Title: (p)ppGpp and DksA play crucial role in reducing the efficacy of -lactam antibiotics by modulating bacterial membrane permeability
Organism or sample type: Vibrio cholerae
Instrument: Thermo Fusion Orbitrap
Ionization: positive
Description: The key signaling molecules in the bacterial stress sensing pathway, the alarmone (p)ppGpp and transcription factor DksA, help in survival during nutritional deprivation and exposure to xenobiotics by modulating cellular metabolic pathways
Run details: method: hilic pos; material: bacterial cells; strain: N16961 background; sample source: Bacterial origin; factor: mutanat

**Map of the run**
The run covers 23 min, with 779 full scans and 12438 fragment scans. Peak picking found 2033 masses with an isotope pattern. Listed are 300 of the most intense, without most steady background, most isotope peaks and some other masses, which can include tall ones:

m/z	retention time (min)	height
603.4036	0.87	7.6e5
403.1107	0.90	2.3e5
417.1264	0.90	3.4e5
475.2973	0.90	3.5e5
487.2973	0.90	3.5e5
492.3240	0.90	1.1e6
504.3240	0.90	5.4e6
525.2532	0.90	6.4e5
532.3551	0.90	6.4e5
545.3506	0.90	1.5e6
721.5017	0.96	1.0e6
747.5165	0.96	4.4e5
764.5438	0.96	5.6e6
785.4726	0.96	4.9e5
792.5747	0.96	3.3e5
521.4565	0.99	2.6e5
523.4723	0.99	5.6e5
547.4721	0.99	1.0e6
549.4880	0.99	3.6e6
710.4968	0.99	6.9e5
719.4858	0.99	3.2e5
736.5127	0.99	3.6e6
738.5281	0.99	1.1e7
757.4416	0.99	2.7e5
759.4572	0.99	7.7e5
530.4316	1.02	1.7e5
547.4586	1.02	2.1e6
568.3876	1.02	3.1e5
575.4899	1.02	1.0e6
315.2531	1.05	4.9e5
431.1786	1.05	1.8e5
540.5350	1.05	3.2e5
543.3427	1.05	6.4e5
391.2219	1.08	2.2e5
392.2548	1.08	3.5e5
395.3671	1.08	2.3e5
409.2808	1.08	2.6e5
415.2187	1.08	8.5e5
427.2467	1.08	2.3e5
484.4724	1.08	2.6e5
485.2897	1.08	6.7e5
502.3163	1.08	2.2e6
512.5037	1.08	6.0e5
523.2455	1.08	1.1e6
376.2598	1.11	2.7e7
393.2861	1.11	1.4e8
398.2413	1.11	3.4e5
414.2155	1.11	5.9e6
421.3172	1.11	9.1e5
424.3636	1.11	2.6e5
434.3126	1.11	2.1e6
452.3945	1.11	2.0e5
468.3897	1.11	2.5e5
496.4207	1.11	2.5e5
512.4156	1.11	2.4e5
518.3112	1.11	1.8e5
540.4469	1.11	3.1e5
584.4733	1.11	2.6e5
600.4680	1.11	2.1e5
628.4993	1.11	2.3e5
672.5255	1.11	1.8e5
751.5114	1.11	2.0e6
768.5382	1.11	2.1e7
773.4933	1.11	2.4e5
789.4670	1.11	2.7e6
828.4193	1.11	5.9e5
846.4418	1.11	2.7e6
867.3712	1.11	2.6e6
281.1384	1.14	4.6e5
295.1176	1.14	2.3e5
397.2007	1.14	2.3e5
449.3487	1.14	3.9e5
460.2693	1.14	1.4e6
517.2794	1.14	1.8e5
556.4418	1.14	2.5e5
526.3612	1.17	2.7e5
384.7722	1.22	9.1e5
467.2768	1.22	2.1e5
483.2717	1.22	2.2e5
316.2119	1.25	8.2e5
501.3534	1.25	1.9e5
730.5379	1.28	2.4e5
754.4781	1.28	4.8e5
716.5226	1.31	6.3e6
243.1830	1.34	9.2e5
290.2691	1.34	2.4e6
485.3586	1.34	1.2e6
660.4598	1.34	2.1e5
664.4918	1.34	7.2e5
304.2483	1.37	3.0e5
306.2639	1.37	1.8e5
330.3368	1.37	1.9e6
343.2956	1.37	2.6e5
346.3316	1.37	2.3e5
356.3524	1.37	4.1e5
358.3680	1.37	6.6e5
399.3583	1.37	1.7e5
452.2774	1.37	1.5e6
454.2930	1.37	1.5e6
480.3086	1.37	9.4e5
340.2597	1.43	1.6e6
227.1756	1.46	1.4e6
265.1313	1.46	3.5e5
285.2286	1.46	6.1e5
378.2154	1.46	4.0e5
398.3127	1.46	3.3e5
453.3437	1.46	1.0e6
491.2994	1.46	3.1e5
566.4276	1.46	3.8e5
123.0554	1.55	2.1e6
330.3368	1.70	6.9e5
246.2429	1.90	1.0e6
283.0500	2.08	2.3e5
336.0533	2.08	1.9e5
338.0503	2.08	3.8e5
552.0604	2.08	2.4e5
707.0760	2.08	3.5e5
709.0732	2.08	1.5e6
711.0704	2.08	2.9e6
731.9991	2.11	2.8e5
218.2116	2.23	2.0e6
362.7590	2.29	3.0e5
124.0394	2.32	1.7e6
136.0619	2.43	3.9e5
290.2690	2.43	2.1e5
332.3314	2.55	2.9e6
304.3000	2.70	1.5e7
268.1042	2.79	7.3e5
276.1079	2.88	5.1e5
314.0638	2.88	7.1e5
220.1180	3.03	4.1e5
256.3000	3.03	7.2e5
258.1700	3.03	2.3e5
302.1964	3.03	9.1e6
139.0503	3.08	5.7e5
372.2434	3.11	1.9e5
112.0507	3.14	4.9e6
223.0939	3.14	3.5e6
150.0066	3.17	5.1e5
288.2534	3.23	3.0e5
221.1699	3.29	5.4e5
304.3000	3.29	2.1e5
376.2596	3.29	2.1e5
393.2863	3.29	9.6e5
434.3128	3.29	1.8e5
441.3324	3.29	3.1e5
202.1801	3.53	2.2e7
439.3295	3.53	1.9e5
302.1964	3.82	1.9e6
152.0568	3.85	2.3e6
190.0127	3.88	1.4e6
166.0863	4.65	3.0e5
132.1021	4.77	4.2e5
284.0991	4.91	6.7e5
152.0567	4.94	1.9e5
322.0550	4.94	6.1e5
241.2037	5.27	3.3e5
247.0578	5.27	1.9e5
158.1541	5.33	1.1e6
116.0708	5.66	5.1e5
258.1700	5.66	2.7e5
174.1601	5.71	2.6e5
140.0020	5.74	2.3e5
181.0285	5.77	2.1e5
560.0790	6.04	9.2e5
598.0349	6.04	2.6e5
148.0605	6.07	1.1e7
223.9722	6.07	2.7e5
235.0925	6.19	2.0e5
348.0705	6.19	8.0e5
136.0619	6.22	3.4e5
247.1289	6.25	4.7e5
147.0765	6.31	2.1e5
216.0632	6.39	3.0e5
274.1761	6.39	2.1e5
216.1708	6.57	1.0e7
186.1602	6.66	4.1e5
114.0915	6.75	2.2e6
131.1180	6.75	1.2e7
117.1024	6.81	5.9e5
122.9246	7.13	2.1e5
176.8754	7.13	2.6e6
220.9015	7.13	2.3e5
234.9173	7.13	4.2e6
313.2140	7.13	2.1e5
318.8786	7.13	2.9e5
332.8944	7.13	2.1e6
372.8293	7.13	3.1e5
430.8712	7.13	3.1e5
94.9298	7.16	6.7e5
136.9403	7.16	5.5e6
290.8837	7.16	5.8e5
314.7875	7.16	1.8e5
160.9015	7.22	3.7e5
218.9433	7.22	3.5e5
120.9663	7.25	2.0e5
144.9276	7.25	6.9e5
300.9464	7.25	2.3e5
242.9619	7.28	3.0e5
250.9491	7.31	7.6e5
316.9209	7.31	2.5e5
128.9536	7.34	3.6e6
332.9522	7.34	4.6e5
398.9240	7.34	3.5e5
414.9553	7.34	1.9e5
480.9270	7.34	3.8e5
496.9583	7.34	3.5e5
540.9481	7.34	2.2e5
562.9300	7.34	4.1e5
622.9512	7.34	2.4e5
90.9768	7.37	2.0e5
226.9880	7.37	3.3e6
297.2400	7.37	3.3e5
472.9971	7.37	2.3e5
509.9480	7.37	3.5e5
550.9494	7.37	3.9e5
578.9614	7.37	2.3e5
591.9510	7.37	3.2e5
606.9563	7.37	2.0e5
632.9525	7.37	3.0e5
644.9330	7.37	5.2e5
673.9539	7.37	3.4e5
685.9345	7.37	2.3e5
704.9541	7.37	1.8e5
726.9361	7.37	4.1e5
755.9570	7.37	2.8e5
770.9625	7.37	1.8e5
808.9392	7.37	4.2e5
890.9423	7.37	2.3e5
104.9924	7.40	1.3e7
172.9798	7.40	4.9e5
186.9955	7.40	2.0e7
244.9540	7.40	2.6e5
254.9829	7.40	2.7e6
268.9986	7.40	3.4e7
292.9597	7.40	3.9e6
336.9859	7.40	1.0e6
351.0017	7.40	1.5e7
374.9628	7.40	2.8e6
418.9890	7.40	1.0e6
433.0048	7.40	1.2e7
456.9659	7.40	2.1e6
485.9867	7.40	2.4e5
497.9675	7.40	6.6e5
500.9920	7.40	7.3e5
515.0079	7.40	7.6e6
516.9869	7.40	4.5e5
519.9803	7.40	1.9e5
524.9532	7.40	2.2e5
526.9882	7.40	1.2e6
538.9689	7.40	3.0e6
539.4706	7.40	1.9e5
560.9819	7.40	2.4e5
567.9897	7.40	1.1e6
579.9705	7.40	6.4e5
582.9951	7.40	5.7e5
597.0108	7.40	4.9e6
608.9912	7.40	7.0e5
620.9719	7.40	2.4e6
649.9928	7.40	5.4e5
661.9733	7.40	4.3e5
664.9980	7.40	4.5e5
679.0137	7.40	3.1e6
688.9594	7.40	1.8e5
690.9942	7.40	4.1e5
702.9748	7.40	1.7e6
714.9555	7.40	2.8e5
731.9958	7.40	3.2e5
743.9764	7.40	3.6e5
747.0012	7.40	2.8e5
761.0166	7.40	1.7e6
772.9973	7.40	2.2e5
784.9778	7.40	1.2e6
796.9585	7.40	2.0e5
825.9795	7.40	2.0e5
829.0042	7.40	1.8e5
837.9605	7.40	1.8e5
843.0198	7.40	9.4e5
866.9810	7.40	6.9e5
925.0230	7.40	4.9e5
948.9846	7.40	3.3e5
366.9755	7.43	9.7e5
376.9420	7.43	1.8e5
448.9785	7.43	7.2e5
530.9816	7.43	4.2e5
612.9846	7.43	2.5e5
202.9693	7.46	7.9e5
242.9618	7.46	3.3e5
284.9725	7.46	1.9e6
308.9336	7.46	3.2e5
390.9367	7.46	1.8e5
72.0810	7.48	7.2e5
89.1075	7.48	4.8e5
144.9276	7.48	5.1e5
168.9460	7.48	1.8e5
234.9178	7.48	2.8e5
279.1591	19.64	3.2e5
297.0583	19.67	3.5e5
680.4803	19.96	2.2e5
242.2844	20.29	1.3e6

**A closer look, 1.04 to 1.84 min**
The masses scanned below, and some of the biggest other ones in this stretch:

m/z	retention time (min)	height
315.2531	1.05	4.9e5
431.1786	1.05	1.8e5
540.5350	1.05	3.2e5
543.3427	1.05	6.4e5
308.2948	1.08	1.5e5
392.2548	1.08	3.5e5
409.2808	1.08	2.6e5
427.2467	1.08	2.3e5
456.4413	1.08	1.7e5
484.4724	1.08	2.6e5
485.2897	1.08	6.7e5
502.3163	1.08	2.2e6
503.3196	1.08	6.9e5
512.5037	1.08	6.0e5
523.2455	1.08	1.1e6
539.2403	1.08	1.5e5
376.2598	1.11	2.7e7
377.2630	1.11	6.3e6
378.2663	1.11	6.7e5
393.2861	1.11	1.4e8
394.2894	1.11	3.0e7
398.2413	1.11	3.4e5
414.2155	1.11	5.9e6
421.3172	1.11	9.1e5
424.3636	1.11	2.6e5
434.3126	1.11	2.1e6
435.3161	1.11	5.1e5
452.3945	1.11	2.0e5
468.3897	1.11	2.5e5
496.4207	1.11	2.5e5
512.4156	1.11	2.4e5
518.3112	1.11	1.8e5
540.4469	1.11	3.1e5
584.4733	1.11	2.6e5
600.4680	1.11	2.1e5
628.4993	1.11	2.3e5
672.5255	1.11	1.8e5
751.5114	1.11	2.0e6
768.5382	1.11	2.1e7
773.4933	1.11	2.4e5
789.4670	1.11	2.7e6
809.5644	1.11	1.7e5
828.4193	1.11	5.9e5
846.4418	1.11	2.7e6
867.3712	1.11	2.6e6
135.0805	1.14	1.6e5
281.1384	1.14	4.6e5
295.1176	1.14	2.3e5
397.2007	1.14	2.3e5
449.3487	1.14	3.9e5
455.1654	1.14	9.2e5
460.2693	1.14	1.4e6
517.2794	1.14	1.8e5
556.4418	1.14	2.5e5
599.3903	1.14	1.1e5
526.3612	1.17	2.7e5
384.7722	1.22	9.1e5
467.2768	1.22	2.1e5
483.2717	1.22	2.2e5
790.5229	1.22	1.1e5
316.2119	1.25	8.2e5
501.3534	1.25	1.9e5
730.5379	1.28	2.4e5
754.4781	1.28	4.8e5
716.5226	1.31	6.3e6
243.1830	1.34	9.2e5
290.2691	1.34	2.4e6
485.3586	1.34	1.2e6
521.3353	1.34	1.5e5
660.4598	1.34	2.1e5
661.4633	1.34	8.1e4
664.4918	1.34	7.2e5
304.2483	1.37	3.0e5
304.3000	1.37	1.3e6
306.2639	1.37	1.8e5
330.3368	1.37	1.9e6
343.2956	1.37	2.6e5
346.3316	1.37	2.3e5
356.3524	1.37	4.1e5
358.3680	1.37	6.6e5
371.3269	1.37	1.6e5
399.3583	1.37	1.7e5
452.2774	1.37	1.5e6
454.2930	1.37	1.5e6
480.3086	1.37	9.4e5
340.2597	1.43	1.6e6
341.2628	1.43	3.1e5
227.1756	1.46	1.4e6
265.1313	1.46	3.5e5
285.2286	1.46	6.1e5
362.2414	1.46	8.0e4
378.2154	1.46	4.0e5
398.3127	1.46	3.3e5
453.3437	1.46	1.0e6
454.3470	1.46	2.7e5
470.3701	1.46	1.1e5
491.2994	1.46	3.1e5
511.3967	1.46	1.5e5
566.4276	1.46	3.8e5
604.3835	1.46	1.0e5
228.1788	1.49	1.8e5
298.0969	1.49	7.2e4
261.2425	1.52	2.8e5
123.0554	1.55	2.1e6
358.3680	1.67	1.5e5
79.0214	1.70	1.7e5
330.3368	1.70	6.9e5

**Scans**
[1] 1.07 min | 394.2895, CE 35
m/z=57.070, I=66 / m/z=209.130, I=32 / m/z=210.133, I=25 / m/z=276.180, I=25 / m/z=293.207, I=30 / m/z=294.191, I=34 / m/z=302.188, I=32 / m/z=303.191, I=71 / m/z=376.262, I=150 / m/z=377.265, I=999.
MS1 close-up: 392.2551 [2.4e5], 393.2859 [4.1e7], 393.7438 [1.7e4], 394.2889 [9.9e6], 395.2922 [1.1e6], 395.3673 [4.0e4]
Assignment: Tentative composition C21H37N4O3+. The selected precursor is its M+1 isotope peak.

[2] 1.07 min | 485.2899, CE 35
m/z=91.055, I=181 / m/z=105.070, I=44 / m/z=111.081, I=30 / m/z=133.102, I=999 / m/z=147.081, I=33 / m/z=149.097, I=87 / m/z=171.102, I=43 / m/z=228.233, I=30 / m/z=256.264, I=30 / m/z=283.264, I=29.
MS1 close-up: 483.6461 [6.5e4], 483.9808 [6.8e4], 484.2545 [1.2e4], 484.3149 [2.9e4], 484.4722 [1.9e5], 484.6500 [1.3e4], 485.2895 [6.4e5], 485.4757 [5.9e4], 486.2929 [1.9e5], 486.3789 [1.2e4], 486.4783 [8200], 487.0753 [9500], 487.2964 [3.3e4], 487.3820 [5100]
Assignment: [M+H]+ of C29H40O6; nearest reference CCCc1ccc(C2OC(C(O)CO)C3OC(c4ccc(CCC)cc4)OC(CCC)C3O2)cc1, or a close isomer.
Fragment ions: m/z 91.055 C7H7+; m/z 105.070 C8H9+; m/z 111.081 C7H11O+; m/z 133.102 C10H13+; m/z 147.081 C10H11O+; m/z 149.097 C10H13O+

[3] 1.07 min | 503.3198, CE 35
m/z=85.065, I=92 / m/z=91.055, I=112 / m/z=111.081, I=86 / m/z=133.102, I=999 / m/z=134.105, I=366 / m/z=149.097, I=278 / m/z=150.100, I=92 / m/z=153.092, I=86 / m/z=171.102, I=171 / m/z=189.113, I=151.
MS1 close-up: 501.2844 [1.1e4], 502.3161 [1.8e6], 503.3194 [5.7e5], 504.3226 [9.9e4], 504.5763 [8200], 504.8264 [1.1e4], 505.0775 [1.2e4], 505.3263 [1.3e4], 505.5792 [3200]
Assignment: Likely CCCc1ccc(C2OC(C(O)CO)C3OC(c4ccc(CCC)cc4)OC(CCC)C3O2)cc1 (C29H40O6, [M+NH4]+). The selected precursor is its M+1 isotope peak.

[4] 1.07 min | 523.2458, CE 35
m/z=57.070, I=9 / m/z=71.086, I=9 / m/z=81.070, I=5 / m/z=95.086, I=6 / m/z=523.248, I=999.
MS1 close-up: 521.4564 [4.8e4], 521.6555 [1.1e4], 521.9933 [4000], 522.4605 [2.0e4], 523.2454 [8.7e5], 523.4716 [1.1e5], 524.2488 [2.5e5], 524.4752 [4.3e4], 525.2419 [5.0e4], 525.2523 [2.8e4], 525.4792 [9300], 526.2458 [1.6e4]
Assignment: Elutes with scan 2, and the two masses fit one molecule, C29H40O6, as [M+H]+ there and [M+K]+ here. Tentatively CCCc1ccc(C2OC(C(O)CO)C3OC(c4ccc(CCC)cc4)OC(CCC)C3O2)cc1 (C29H40O6, [M+K]+). This ion alone may not settle the call.
Fragment ions: m/z 57.070 C4H9+; m/z 71.086 C5H11+; m/z 81.070 C6H9+; m/z 95.086 C7H11+; m/z 523.248 precursor

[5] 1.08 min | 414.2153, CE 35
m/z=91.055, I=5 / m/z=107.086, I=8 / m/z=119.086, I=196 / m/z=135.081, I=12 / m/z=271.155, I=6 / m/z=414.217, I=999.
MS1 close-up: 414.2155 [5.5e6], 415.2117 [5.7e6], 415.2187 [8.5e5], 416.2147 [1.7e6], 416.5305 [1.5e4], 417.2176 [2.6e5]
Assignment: Tentatively CC(C)(C)C(=O)Nc1cc(NC(=O)C(C)(C)C)cc(NC(=O)C(C)(C)C)c1 (C21H33N3O3, [M+K]+). This ion alone may not settle the call.
Fragment ions: m/z 107.086 C8H11+; m/z 119.086 C9H11+; m/z 135.081 C9H11O+; m/z 414.217 precursor

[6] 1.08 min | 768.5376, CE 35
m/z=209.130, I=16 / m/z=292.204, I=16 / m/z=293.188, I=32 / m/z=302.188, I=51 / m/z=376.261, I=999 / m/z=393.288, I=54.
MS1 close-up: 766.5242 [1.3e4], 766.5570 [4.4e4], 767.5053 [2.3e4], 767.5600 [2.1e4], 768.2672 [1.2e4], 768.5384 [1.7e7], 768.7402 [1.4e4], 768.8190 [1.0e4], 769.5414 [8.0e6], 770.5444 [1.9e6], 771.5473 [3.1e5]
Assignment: Tentatively CC(C)(C)C(=O)Nc1cc(NC(=O)C(C)(C)C)cc(NC(=O)C(C)(C)C)c1 (C21H33N3O3, [2M+NH4]+). This ion alone may not settle the call.
Fragment ions: m/z 302.188 C17H24N3O2+; m/z 376.261 C21H34N3O3+; m/z 393.288 C21H37N4O3+

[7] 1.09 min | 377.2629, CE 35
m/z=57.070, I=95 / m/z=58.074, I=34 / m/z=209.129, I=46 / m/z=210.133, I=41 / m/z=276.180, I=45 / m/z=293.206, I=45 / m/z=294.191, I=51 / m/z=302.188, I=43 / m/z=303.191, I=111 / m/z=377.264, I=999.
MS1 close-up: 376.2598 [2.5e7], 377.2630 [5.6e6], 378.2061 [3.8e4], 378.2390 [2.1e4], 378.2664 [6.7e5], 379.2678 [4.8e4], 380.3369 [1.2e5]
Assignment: Ion formula C21H34N3O3+; adduct and structure open. The selected precursor is its M+1 isotope peak.

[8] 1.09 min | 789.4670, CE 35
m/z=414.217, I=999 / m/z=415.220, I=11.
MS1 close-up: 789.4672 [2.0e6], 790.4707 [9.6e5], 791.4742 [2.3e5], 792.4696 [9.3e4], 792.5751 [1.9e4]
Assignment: Appears at about the same time as scan 5, and together they fit one molecule, C21H33N3O3, as [M+K]+ there and [2M+K]+ here. That would make the ion C42H66KN6O6+.
Fragment ions: m/z 414.217 C21H33KN3O3+

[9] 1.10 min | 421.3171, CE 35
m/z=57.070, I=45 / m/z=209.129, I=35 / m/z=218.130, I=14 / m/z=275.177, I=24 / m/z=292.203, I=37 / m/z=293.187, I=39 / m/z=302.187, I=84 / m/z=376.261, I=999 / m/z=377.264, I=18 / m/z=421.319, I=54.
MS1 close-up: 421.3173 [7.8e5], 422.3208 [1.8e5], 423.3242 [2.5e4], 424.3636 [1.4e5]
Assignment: Losses from the precursor: C2H7N to 376.261. Ranked ion formulas (unconfirmed): C23H41N4O3+ 0.69. If right, neutral C23H40N4O3, [M+H]+. Under C23H41N4O3+: assigned product ions: 376.261 C21H34N3O3+, 57.070 C4H9+.

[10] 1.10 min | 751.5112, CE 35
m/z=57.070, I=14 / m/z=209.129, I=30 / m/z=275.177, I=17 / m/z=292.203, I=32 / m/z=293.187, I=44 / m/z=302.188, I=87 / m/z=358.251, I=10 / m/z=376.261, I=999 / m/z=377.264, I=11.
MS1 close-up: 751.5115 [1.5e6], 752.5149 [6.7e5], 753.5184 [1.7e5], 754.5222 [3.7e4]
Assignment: Appears at about the same time as scan 5, and together they fit one molecule, C21H33N3O3, as [M+K]+ there and [2M+H]+ here. That would make the ion C42H67N6O6+.
Fragment ions: m/z 293.187 C16H25N2O3+; m/z 302.188 C17H24N3O2+; m/z 376.261 C21H34N3O3+

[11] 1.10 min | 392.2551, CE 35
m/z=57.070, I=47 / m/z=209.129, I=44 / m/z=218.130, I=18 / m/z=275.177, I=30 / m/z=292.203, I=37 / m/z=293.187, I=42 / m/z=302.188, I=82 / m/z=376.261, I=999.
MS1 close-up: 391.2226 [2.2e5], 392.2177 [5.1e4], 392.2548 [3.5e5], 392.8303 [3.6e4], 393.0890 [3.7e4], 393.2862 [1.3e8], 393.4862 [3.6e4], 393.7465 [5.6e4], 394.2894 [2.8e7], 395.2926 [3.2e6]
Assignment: Tentative composition C21H34N3O4+.

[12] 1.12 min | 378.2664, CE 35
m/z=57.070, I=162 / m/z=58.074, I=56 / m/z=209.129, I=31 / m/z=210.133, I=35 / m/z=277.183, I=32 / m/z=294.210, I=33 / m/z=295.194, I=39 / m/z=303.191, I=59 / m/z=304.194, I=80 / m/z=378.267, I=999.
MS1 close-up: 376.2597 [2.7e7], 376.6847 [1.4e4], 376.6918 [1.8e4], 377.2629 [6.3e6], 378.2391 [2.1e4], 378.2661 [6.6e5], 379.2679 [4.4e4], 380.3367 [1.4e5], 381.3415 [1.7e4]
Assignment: Tentatively CC(C)(C)C(=O)Nc1cc(NC(=O)C(C)(C)C)cc(NC(=O)C(C)(C)C)c1 (C21H33N3O3, [M+H]+). The selected precursor is its M+2 isotope peak.

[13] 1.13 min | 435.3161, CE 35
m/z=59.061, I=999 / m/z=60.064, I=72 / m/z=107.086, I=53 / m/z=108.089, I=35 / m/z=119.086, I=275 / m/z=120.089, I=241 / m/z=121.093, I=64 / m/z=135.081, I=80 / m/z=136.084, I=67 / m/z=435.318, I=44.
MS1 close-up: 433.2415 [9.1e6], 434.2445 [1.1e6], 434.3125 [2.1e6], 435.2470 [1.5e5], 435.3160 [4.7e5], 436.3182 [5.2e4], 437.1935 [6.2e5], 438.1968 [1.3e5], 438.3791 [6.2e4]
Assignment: Unknown.

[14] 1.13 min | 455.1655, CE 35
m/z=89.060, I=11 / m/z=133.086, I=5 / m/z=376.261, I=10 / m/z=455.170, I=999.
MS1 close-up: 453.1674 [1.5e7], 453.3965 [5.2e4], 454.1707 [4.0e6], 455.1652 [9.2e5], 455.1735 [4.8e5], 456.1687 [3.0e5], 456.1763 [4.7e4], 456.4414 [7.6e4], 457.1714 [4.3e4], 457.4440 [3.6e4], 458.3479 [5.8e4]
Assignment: Tentative composition C24H30KO6+. The selected precursor is its M+2 isotope peak.

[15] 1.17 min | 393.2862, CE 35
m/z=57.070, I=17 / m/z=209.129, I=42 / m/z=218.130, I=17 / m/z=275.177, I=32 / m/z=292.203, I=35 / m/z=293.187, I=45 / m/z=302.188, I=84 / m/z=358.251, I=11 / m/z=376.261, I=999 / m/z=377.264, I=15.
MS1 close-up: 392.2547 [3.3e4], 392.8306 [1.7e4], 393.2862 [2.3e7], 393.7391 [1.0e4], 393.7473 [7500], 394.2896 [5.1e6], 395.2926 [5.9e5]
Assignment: Comes out with scan 5, and the two masses fit one molecule, C21H33N3O3, as [M+K]+ there and [M+NH4]+ here. Tentatively CC(C)(C)C(=O)Nc1cc(NC(=O)C(C)(C)C)cc(NC(=O)C(C)(C)C)c1 (C21H33N3O3, [M+NH4]+). Likely class: Benzene and substituted derivatives.
Possible structures for C21H33N3O3 [M+NH4]+ (probability): 66% CC(C)(C)C(=O)Nc1cc(NC(=O)C(C)(C)C)cc(NC(=O)C(C)(C)C)c1; 5% N-[3,5-bis(2-methylbutanoylamino)phenyl]-2-methylbutanamide, CCC(C)C(=O)Nc1cc(NC(=O)C(C)CC)cc(NC(=O)C(C)CC)c1; 29% not listed
Fragment ions: m/z 209.129 C11H17N2O2+; m/z 293.187 C16H25N2O3+; m/z 376.261 C21H34N3O3+

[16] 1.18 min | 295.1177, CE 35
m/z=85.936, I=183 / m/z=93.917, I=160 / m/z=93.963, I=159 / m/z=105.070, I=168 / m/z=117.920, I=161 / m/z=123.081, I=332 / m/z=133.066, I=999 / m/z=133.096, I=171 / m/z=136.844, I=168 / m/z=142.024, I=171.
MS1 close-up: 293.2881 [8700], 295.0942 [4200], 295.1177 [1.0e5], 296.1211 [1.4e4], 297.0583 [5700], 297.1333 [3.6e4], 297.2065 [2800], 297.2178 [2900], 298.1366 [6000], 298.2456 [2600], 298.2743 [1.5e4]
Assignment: Tentative composition C15H19O6+.
Fragment ions: m/z 105.070 C8H9+; m/z 123.081 C8H11O+; m/z 133.066 C9H9O+

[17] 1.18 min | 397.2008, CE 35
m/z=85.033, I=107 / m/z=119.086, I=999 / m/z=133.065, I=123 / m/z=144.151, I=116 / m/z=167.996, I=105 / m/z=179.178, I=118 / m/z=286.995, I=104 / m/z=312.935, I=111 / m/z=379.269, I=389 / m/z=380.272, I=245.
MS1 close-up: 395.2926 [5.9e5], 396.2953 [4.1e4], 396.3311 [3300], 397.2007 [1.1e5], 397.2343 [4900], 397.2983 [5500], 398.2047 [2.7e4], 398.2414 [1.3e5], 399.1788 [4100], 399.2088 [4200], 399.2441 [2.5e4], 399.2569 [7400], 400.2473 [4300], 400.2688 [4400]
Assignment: Ion formula C24H29O5+; adduct and structure open. A better scan would help confirm this.

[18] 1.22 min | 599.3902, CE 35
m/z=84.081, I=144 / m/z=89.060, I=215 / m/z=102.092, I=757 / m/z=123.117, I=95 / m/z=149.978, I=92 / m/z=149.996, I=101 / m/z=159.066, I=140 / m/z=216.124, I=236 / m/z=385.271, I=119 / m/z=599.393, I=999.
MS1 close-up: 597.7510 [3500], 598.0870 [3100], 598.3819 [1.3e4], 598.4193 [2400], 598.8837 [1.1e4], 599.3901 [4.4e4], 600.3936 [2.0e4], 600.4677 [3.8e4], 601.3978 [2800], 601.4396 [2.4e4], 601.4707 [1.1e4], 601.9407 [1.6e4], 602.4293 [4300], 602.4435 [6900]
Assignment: Unassigned.

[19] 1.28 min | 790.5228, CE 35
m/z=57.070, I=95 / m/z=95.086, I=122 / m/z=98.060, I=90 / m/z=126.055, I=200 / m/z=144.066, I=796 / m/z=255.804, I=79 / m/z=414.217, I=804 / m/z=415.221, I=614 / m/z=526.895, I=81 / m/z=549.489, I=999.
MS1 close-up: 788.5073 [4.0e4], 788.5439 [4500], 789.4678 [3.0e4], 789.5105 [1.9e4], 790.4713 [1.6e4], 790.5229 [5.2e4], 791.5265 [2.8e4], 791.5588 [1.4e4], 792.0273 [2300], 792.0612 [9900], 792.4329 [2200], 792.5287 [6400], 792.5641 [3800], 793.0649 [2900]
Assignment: Unknown.

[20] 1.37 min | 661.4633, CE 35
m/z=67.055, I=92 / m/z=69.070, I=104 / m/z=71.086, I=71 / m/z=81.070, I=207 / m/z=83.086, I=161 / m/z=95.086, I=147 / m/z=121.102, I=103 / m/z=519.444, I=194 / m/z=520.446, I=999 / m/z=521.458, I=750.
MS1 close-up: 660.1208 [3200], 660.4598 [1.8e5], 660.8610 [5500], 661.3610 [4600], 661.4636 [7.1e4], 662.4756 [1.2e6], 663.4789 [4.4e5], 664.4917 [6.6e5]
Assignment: Ion formula C35H67NO8P+; adduct and structure open. Likely class: Glycerophospholipids. The selected precursor is its M+1 isotope peak.

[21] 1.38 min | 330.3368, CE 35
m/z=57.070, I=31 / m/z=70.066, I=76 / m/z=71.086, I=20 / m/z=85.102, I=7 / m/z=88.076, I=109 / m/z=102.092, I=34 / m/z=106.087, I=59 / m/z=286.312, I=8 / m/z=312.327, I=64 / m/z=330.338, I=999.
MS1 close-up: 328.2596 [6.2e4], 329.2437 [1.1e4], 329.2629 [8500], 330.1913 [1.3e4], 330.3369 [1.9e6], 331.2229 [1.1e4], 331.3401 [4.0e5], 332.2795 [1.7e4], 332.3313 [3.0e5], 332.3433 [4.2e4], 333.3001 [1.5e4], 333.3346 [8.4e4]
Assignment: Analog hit: Lauryldiethanolamine | CCCCCCCCCCCCN(CCO)CCO | [M+H]+ | delta +56.0626 | +C4H8. (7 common, 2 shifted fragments) Ion C20H44NO2+, neutral C20H43NO2. Reads as C4H8 more (longer chain).
Fragment ions: m/z 57.070 C4H9+; m/z 70.066 C4H8N+; m/z 71.086 C5H11+; m/z 85.102 C6H13+; m/z 88.076 C4H10NO+; m/z 102.092 C5H12NO+; m/z 106.087 C4H12NO2+; m/z 286.312 C18H40NO+; m/z 312.327 C20H42NO+; m/z 330.338 precursor

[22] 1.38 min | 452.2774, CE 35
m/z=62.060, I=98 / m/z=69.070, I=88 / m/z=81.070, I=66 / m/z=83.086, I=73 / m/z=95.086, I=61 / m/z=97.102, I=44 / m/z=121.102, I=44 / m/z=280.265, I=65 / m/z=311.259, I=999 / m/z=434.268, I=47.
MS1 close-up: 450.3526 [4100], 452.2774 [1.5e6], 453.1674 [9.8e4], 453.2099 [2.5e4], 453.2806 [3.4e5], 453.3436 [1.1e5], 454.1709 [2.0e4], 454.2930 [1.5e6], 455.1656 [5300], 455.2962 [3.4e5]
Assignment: Fragments are those of a lysophosphatidylethanolamine. Mass fits LPE 16:1, C21H42NO7P, as [M+H]+.
Fragment ions: m/z 62.060 C2H8NO+; m/z 69.070 C5H9+; m/z 81.070 C6H9+; m/z 83.086 C6H11+; m/z 95.086 C7H11+; m/z 97.102 C7H13+; m/z 121.102 C9H13+; m/z 280.265 C18H34NO+; m/z 311.259 C19H35O3+; m/z 434.268 C21H41NO6P+

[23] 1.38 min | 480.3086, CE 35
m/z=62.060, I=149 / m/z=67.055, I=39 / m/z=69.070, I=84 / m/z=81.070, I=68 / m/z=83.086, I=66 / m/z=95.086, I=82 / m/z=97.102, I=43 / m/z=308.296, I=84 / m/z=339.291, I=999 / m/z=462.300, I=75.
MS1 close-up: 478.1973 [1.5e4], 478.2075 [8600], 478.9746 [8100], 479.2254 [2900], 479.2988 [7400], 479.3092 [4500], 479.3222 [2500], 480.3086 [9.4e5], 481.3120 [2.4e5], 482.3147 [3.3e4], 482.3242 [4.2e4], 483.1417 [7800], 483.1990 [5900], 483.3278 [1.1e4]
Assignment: Fragments are those of a lysophosphatidylethanolamine. Mass fits LPE 18:1, C23H46NO7P, as [M+H]+.
Fragment ions: m/z 62.060 C2H8NO+; m/z 69.070 C5H9+; m/z 81.070 C6H9+; m/z 83.086 C6H11+; m/z 95.086 C7H11+; m/z 97.102 C7H13+; m/z 308.296 C20H38NO+; m/z 339.291 C21H39O3+; m/z 462.300 C23H45NO6P+

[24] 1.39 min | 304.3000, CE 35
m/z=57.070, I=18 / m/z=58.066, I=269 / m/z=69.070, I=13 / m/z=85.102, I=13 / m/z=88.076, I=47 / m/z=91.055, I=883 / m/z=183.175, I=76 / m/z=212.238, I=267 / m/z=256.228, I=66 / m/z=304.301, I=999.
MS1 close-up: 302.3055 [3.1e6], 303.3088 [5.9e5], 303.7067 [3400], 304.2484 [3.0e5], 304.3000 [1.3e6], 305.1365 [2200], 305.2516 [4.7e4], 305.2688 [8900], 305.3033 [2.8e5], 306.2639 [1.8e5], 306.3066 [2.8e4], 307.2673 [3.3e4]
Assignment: Benzododecinium, CCCCCCCCCCCC[N+](C)(C)Cc1ccccc1 or a close isomer (C21H38N, [M]+).
Fragment ions: m/z 58.066 C3H8N+; m/z 91.055 C7H7+; m/z 212.238 C14H30N+; m/z 304.301 precursor

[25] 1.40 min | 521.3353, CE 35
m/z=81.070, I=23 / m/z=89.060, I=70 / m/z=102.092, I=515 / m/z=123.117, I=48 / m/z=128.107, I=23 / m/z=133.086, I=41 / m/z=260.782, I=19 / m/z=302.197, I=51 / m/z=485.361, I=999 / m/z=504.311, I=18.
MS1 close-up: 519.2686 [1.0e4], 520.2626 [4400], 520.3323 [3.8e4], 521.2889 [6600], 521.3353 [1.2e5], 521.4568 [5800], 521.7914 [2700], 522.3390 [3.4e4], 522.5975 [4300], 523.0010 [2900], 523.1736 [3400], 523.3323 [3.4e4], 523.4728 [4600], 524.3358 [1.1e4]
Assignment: Ion formula C25H50N2O7P+; adduct and structure open. This ion alone may not settle the call. Much of the strong signal is not assigned to this ion.

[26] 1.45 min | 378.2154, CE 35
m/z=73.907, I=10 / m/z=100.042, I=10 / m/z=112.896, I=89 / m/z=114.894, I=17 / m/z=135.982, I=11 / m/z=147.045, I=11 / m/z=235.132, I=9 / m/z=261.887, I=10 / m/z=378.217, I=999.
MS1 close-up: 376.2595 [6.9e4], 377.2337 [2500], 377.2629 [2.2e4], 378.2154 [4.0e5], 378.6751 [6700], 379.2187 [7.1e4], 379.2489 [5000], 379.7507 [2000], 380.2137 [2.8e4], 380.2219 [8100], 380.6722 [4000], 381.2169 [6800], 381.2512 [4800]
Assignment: Ion formula C18H33KN3O3+; adduct and structure open. This ion alone may not settle the call.

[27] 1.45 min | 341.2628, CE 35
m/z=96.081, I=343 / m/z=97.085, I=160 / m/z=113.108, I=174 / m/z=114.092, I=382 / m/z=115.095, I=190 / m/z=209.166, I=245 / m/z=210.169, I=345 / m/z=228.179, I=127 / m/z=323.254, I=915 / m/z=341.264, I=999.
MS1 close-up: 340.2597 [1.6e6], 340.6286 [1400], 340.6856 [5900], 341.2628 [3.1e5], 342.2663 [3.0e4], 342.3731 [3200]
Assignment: Losses from the precursor: H2O to 323.254.

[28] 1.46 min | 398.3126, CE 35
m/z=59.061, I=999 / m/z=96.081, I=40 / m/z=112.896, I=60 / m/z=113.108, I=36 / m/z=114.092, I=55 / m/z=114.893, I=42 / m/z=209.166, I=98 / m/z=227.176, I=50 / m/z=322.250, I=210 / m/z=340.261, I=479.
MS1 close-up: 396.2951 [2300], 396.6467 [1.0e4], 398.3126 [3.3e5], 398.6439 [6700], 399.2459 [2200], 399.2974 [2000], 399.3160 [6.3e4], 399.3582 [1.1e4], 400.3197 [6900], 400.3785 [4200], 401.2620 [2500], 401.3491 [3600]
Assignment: Tentative composition C20H40N5O3+. This ion alone may not settle the call.
Fragment ions: m/z 59.061 C2H7N2+; m/z 96.081 C6H10N+; m/z 114.092 C6H12NO+; m/z 209.166 C12H21N2O+; m/z 227.176 C12H23N2O2+; m/z 322.250 C18H32N3O2+; m/z 340.261 C18H34N3O3+

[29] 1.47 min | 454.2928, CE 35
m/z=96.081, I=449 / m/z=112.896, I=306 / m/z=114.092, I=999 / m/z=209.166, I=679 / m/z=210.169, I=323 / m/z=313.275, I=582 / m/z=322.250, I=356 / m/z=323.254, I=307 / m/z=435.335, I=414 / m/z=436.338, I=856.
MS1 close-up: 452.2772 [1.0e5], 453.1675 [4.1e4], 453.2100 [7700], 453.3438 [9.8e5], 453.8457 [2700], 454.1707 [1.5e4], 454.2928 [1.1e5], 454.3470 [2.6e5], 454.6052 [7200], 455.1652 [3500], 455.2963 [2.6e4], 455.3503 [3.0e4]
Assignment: Probably LPE 16:0, C21H44NO7P, as [M+H]+. The spectrum may be mixed.

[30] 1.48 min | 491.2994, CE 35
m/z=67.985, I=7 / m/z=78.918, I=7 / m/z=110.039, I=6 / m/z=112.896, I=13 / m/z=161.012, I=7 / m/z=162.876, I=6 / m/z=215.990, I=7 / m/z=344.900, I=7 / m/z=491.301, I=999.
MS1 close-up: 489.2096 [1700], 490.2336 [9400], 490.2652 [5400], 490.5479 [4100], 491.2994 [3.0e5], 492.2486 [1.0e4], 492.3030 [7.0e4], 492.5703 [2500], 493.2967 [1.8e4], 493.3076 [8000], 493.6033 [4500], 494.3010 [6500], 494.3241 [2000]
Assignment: Tentative composition C24H44KN4O4+. This ion alone may not settle the call.

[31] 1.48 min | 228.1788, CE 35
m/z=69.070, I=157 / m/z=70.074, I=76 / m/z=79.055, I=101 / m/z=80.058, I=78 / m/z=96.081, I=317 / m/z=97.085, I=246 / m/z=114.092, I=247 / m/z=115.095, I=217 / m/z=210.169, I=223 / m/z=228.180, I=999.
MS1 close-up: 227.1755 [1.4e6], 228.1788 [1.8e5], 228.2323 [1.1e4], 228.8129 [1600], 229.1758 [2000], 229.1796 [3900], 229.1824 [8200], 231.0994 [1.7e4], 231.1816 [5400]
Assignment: Ion formula C12H23N2O2+; adduct and structure open. The selected precursor is its M+1 isotope peak.

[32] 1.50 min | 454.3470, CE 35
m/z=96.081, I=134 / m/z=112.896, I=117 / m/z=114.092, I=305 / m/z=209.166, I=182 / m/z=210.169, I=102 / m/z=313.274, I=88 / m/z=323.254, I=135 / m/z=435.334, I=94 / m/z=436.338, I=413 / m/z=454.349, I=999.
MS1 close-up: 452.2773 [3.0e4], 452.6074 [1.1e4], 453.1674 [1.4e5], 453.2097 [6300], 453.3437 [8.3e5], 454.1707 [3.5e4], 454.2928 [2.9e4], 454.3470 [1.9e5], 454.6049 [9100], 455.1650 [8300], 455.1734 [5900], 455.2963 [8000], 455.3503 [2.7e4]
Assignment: Ion C24H45N4O4+, likely [M+H]+ of C24H44N4O4; structure open. The selected precursor is its M+1 isotope peak.

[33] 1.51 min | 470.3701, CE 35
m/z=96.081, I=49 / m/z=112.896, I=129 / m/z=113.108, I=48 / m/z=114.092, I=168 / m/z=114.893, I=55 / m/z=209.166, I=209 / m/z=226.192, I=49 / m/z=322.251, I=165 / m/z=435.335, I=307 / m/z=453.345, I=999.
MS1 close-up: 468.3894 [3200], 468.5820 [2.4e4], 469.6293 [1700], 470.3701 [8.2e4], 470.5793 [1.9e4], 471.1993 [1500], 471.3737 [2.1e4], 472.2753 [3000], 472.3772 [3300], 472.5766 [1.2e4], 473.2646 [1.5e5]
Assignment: Elutes with scan 30, and the two masses fit one molecule, C24H44N4O4, as [M+K]+ there and [M+NH4]+ here. Tentatively O=C1CCCCCNC(=O)CCCCCNC(=O)CCCCCNC(=O)CCCCCN1 (C24H44N4O4, [M+NH4]+).
Possible structures for C24H44N4O4 [M+NH4]+ (probability): 62% O=C1CCCCCNC(=O)CCCCCNC(=O)CCCCCNC(=O)CCCCCN1; 38% not listed
Fragment ions: m/z 96.081 C6H10N+; m/z 113.108 C6H13N2+; m/z 114.092 C6H12NO+; m/z 209.166 C12H21N2O+; m/z 226.192 C12H24N3O+; m/z 322.251 C18H32N3O2+; m/z 435.335 C24H43N4O3+; m/z 453.345 C24H45N4O4+

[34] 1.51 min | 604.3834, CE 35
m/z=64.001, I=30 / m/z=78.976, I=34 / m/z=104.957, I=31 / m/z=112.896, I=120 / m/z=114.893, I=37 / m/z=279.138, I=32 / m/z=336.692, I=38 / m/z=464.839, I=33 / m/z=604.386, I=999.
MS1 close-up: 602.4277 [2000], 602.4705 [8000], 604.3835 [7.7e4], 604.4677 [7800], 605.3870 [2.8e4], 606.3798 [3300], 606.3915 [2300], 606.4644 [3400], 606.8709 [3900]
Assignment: Tentative composition C30H55KN5O5+. This ion alone may not settle the call.

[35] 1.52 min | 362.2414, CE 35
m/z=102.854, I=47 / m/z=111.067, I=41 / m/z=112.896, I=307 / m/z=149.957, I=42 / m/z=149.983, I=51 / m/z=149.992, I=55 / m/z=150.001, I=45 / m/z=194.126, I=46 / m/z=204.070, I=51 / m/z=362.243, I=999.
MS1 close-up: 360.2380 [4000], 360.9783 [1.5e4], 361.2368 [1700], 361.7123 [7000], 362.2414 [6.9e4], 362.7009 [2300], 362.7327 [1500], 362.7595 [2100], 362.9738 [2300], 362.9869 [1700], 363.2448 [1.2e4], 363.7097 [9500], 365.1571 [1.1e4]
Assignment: Appears at about the same time as scan 26, and the two masses fit one molecule, C18H33N3O3, as [M+K]+ there and [M+Na]+ here. The ion is then C18H33N3NaO3+.

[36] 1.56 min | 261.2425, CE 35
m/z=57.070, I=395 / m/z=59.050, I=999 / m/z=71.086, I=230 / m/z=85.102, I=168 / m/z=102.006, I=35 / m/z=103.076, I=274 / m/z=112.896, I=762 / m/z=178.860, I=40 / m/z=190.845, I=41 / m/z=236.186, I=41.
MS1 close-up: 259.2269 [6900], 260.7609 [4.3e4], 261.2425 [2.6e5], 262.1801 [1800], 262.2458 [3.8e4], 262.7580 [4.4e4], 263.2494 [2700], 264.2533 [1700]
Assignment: Ion C15H33O3+, likely [M+H]+ of C15H32O3; structure open.
Possible structures for C15H32O3 [M+H]+ (probability): 45% 1-[2-(2-methoxyethoxy)ethoxy]decane, CCCCCCCCCCOCCOCCOC; 55% not listed
Fragment ions: m/z 57.070 C4H9+; m/z 59.050 C3H7O+; m/z 71.086 C5H11+; m/z 85.102 C6H13+; m/z 103.076 C5H11O2+

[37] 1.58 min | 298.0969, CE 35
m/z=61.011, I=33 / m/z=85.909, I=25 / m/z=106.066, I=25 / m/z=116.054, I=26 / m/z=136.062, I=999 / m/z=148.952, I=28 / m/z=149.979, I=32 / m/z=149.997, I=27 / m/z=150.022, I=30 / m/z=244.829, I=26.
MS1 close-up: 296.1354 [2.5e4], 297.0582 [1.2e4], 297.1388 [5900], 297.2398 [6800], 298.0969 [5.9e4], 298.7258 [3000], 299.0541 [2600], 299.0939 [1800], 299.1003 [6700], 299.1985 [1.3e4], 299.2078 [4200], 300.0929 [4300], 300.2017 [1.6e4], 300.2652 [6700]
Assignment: Tentatively 5'-methylthioadenosine, CSCC1OC(n2cnc3c(N)ncnc32)C(O)C1O or a related isomer (C11H15N5O3S, [M+H]+).
Possible structures for C11H15N5O3S [M+H]+ (probability): 21% 5'-methylthioadenosine, CSCC1OC(n2cnc3c(N)ncnc32)C(O)C1O; 79% not listed
Fragment ions: m/z 136.062 C5H6N5+

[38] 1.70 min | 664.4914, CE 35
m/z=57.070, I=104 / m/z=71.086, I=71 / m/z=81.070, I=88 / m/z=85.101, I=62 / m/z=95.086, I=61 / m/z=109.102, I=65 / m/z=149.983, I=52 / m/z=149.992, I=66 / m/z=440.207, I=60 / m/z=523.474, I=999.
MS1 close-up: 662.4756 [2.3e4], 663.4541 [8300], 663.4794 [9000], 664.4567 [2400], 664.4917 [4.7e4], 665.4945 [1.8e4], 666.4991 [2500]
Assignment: phosphatidylethanolamine; PE 30:0; C35H70NO8P; [M+H]+.
Fragment ions: m/z 57.070 C4H9+; m/z 71.086 C5H11+; m/z 81.070 C6H9+; m/z 85.101 C6H13+; m/z 95.086 C7H11+; m/z 109.102 C8H13+; m/z 523.474 C33H63O4+

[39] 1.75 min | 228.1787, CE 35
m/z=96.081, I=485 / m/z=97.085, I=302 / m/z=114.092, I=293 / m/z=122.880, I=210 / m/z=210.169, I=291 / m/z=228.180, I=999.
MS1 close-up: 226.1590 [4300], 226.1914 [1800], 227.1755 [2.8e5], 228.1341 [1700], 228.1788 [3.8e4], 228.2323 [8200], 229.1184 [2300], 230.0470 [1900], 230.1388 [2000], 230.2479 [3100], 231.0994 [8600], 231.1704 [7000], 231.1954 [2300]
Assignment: Ion formula C12H23N2O2+; adduct and structure open. The selected precursor is its M+1 isotope peak.

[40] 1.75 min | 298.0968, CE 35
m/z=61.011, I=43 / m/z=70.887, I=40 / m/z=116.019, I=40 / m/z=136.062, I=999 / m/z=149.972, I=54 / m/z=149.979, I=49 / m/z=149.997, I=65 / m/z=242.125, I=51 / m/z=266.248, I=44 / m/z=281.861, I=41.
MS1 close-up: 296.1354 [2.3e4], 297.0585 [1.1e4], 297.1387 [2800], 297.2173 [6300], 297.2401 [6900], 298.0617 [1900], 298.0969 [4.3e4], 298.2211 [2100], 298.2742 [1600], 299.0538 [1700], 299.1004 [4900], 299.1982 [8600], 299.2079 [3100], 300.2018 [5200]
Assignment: Tentatively 5'-methylthioadenosine, CSCC1OC(n2cnc3c(N)ncnc32)C(O)C1O or a related isomer (C11H15N5O3S, [M+H]+).
Possible structures for C11H15N5O3S [M+H]+ (probability): 34% 5'-methylthioadenosine, CSCC1OC(n2cnc3c(N)ncnc32)C(O)C1O; 66% not listed
Fragment ions: m/z 61.011 C2H5S+; m/z 136.062 C5H6N5+

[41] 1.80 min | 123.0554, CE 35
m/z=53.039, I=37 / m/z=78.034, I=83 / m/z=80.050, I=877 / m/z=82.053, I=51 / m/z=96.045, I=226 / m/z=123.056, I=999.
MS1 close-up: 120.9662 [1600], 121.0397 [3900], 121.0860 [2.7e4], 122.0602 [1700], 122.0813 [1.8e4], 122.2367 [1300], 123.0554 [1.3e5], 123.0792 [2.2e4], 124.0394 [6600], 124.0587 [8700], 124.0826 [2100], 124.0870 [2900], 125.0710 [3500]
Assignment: [M+H]+ of C6H6N2O; probably Nicotinamide, NC(=O)c1cccnc1 or a near isomer. Likely class: Pyridines and derivatives.
Possible structures for C6H6N2O [M+H]+ (probability): 44% Nicotinamide, NC(=O)c1cccnc1; 56% not listed
Fragment ions: m/z 53.039 C4H5+; m/z 78.034 C5H4N+; m/z 80.050 C5H6N+; m/z 96.045 C5H6NO+; m/z 123.056 precursor

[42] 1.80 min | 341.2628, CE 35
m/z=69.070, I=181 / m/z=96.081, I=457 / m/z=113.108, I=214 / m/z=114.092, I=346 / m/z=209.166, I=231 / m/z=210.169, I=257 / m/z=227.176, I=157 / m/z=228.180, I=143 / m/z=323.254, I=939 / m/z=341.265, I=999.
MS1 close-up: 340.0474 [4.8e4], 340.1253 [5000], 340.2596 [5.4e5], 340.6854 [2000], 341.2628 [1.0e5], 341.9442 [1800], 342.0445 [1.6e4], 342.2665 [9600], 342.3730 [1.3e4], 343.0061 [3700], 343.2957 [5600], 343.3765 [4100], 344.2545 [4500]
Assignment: Ion formula C18H34N3O3+; adduct and structure open. The selected precursor is its M+1 isotope peak.

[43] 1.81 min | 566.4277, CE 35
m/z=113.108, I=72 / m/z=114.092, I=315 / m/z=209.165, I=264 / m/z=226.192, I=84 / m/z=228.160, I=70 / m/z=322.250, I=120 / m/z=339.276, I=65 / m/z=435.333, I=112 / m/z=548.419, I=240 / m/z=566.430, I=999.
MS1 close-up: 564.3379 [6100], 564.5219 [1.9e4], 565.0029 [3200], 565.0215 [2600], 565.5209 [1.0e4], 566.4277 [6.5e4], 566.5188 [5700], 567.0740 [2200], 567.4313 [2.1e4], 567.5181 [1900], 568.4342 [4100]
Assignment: Tentatively O=C1CCCCCNC(=O)CCCCCNC(=O)CCCCCNC(=O)CCCCCNC(=O)CCCCCN1 (C30H55N5O5, [M+H]+).
Possible structures for C30H55N5O5 [M+H]+ (probability): 57% O=C1CCCCCNC(=O)CCCCCNC(=O)CCCCCNC(=O)CCCCCNC(=O)CCCCCN1; 43% not listed
Fragment ions: m/z 113.108 C6H13N2+; m/z 114.092 C6H12NO+; m/z 209.165 C12H21N2O+; m/z 226.192 C12H24N3O+; m/z 228.160 C12H22NO3+; m/z 322.250 C18H32N3O2+; m/z 339.276 C18H35N4O2+; m/z 548.419 C30H54N5O4+; m/z 566.430 precursor

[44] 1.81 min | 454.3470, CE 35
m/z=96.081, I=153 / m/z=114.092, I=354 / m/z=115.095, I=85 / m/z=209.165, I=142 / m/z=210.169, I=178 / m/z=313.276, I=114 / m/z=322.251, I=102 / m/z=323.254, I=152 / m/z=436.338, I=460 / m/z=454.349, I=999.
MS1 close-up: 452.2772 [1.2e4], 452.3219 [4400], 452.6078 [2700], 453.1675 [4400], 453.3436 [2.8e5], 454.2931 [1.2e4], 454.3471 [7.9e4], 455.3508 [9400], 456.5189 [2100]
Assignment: Tentative composition C24H45N4O4+. The selected precursor is its M+1 isotope peak.

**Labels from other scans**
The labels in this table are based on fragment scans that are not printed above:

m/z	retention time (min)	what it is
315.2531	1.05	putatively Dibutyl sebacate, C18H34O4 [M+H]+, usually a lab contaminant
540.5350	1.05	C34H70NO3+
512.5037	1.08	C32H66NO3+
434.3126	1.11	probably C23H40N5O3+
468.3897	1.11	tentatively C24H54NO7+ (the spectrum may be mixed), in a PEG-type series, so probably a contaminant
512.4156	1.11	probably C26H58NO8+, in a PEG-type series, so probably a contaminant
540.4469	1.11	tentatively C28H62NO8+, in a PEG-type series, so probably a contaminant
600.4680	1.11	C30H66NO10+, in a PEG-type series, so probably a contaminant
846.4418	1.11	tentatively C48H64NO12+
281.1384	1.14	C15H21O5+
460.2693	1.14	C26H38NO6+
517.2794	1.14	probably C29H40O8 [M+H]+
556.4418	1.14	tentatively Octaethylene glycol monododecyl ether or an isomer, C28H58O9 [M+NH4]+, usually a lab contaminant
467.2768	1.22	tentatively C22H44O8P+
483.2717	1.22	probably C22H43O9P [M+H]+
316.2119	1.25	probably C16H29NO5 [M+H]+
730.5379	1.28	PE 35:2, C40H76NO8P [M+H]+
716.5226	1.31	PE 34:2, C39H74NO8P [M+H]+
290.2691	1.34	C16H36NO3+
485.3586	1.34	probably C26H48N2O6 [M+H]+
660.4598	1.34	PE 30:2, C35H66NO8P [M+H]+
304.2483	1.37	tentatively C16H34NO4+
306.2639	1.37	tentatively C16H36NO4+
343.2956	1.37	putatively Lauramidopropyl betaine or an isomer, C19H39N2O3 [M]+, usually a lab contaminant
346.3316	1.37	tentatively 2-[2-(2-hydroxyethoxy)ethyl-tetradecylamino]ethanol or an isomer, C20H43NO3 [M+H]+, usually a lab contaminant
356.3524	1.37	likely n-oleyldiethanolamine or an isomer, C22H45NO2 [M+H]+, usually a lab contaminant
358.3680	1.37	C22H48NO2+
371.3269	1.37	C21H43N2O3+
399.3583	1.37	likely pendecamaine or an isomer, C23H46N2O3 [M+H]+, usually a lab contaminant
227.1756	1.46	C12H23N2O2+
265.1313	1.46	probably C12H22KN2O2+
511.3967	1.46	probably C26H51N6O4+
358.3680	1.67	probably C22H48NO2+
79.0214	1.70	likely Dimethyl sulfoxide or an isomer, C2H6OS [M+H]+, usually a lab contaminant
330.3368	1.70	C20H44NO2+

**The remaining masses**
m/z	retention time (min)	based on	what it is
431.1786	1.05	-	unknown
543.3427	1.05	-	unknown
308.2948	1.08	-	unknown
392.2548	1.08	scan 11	tentatively C21H34N3O4+
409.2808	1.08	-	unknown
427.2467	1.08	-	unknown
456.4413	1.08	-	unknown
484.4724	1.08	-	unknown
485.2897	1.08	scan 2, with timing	probably [M+H]+ of the molecule that gives 523.2455 (C29H40O6)
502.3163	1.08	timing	probably [M+NH4]+ of the molecule that gives 523.2455 (C29H40O6)
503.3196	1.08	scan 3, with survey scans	probably an isotope peak of 502.3163
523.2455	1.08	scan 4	tentatively CCCc1ccc(C2OC(C(O)CO)C3OC(c4ccc(CCC)cc4)OC(CCC)C3O2)cc1, C29H40O6 [M+K]+
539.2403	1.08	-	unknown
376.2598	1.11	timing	probably [M+H]+ of the molecule that gives 393.2861 (C21H33N3O3), usually a lab contaminant
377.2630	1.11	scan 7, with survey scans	probably an isotope peak of 376.2598
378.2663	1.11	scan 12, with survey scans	probably an isotope peak of 376.2598
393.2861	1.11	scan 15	tentatively CC(C)(C)C(=O)Nc1cc(NC(=O)C(C)(C)C)cc(NC(=O)C(C)(C)C)c1, C21H33N3O3 [M+NH4]+, usually a lab contaminant
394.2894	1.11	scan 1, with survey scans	probably an isotope peak of 393.2861
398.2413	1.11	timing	probably [M+Na]+ of the molecule that gives 393.2861 (C21H33N3O3), usually a lab contaminant
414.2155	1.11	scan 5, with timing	probably [M+K]+ of the molecule that gives 393.2861 (C21H33N3O3), usually a lab contaminant
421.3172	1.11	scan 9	unknown
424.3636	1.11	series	likely an ethoxylated polymer, one of a series 44.026 Da apart in neutral mass
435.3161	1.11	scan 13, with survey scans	probably an isotope peak of 434.3126
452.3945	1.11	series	likely an ethoxylated polymer, one of a series 44.026 Da apart in neutral mass
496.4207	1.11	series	likely an ethoxylated polymer, one of a series 44.026 Da apart in neutral mass
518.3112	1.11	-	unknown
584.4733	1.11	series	likely an ethoxylated polymer, one of a series 44.026 Da apart in neutral mass
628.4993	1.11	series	likely an ethoxylated polymer, one of a series 44.026 Da apart in neutral mass
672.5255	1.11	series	likely an ethoxylated polymer, one of a series 44.026 Da apart in neutral mass
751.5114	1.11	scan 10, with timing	probably [2M+H]+ of the molecule that gives 393.2861 (C21H33N3O3), usually a lab contaminant
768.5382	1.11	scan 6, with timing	probably [2M+NH4]+ of the molecule that gives 393.2861 (C21H33N3O3), usually a lab contaminant
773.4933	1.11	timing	probably [2M+Na]+ of the molecule that gives 393.2861 (C21H33N3O3), usually a lab contaminant
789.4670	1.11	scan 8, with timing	probably [2M+K]+ of the molecule that gives 393.2861 (C21H33N3O3), usually a lab contaminant
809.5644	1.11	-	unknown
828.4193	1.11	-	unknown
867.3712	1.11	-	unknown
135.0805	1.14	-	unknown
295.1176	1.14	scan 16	tentatively C15H19O6+
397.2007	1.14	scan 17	probably C24H29O5+
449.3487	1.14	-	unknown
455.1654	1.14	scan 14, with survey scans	probably an isotope peak of 453.1675
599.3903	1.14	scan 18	unknown
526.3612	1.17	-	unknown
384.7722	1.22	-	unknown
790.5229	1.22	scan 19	unknown
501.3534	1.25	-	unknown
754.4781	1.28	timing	probably [M+K]+ of the molecule that gives 716.5226 (PE 34:2)
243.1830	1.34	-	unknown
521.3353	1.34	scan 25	probably C25H50N2O7P+ (the spectrum may be mixed)
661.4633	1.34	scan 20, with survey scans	probably an isotope peak of 660.4598
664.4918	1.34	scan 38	PE 30:0, C35H70NO8P [M+H]+
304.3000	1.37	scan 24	Benzododecinium or an isomer, C21H38N [M]+, usually a lab contaminant
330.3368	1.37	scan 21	probably C20H43NO2 [M+H]+
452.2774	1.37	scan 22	LPE 16:1, C21H42NO7P [M+H]+
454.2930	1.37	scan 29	likely LPE 16:0, C21H44NO7P [M+H]+ (the spectrum may be mixed)
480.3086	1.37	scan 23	LPE 18:1, C23H46NO7P [M+H]+
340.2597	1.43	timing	probably [M+H]+ of the molecule that gives 378.2154 (C18H33N3O3)
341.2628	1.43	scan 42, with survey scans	probably an isotope peak of 340.2597
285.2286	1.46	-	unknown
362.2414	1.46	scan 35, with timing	probably [M+Na]+ of the molecule that gives 378.2154 (C18H33N3O3)
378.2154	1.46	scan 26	probably C18H33KN3O3+, which with 340.2597 and 362.2414 fits [M+K]+ of C18H33N3O3
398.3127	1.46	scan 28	tentatively C20H40N5O3+
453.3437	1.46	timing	probably [M+H]+ of the molecule that gives 470.3701 (tentatively O=C1CCCCCNC(=O)CCCCCNC(=O)CCCCCNC(=O)CCCCCN1), usually a lab contaminant
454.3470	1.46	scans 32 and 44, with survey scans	probably an isotope peak of 453.3437
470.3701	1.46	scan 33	tentatively O=C1CCCCCNC(=O)CCCCCNC(=O)CCCCCNC(=O)CCCCCN1, C24H44N4O4 [M+NH4]+, usually a lab contaminant
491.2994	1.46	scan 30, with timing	probably [M+K]+ of the molecule that gives 470.3701 (tentatively O=C1CCCCCNC(=O)CCCCCNC(=O)CCCCCNC(=O)CCCCCN1), usually a lab contaminant
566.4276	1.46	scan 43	tentatively O=C1CCCCCNC(=O)CCCCCNC(=O)CCCCCNC(=O)CCCCCNC(=O)CCCCCN1, C30H55N5O5 [M+H]+, usually a lab contaminant
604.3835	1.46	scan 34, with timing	probably [M+K]+ of the molecule that gives 566.4276 (C30H55N5O5), usually a lab contaminant
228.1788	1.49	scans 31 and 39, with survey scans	probably an isotope peak of 227.1756
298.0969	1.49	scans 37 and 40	tentatively 5'-methylthioadenosine or an isomer, C11H15N5O3S [M+H]+
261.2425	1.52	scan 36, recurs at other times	probably C15H32O3 [M+H]+ (perhaps background, or a peak's tail)
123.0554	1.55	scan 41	likely Nicotinamide or an isomer, C6H6N2O [M+H]+

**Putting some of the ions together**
- At 1.08 min, 3 masses probably come from one molecule, tentatively CCCc1ccc(C2OC(C(O)CO)C3OC(c4ccc(CCC)cc4)OC(CCC)C3O2)cc1 (C29H40O6): 523.2455 [M+K]+, 485.2897 [M+H]+ and 502.3163 [M+NH4]+.
- At 1.11 min, 8 masses probably come from one molecule, tentatively CC(C)(C)C(=O)Nc1cc(NC(=O)C(C)(C)C)cc(NC(=O)C(C)(C)C)c1 (C21H33N3O3), usually a lab contaminant: 393.2861 [M+NH4]+, 376.2598 [M+H]+, 398.2413 [M+Na]+, 414.2155 [M+K]+, 751.5114 [2M+H]+, 773.4933 [2M+Na]+, 768.5382 [2M+NH4]+ and 789.4670 [2M+K]+.
- At 1.31 min, 2 masses probably come from one molecule, PE 34:2 (C39H74NO8P): 716.5226 [M+H]+ and 754.4781 [M+K]+.
- At 1.46 min, 2 masses probably come from one molecule, tentatively O=C1CCCCCNC(=O)CCCCCNC(=O)CCCCCNC(=O)CCCCCNC(=O)CCCCCN1 (C30H55N5O5), usually a lab contaminant: 566.4276 [M+H]+ and 604.3835 [M+K]+.
- At 1.46 min, 3 masses probably come from one molecule, tentatively O=C1CCCCCNC(=O)CCCCCNC(=O)CCCCCNC(=O)CCCCCN1 (C24H44N4O4), usually a lab contaminant: 470.3701 [M+NH4]+, 453.3437 [M+H]+ and 491.2994 [M+K]+.
- At 1.46 min, 3 masses probably come from one molecule, C18H33N3O3: 378.2154 [M+K]+, 340.2597 [M+H]+ and 362.2414 [M+Na]+.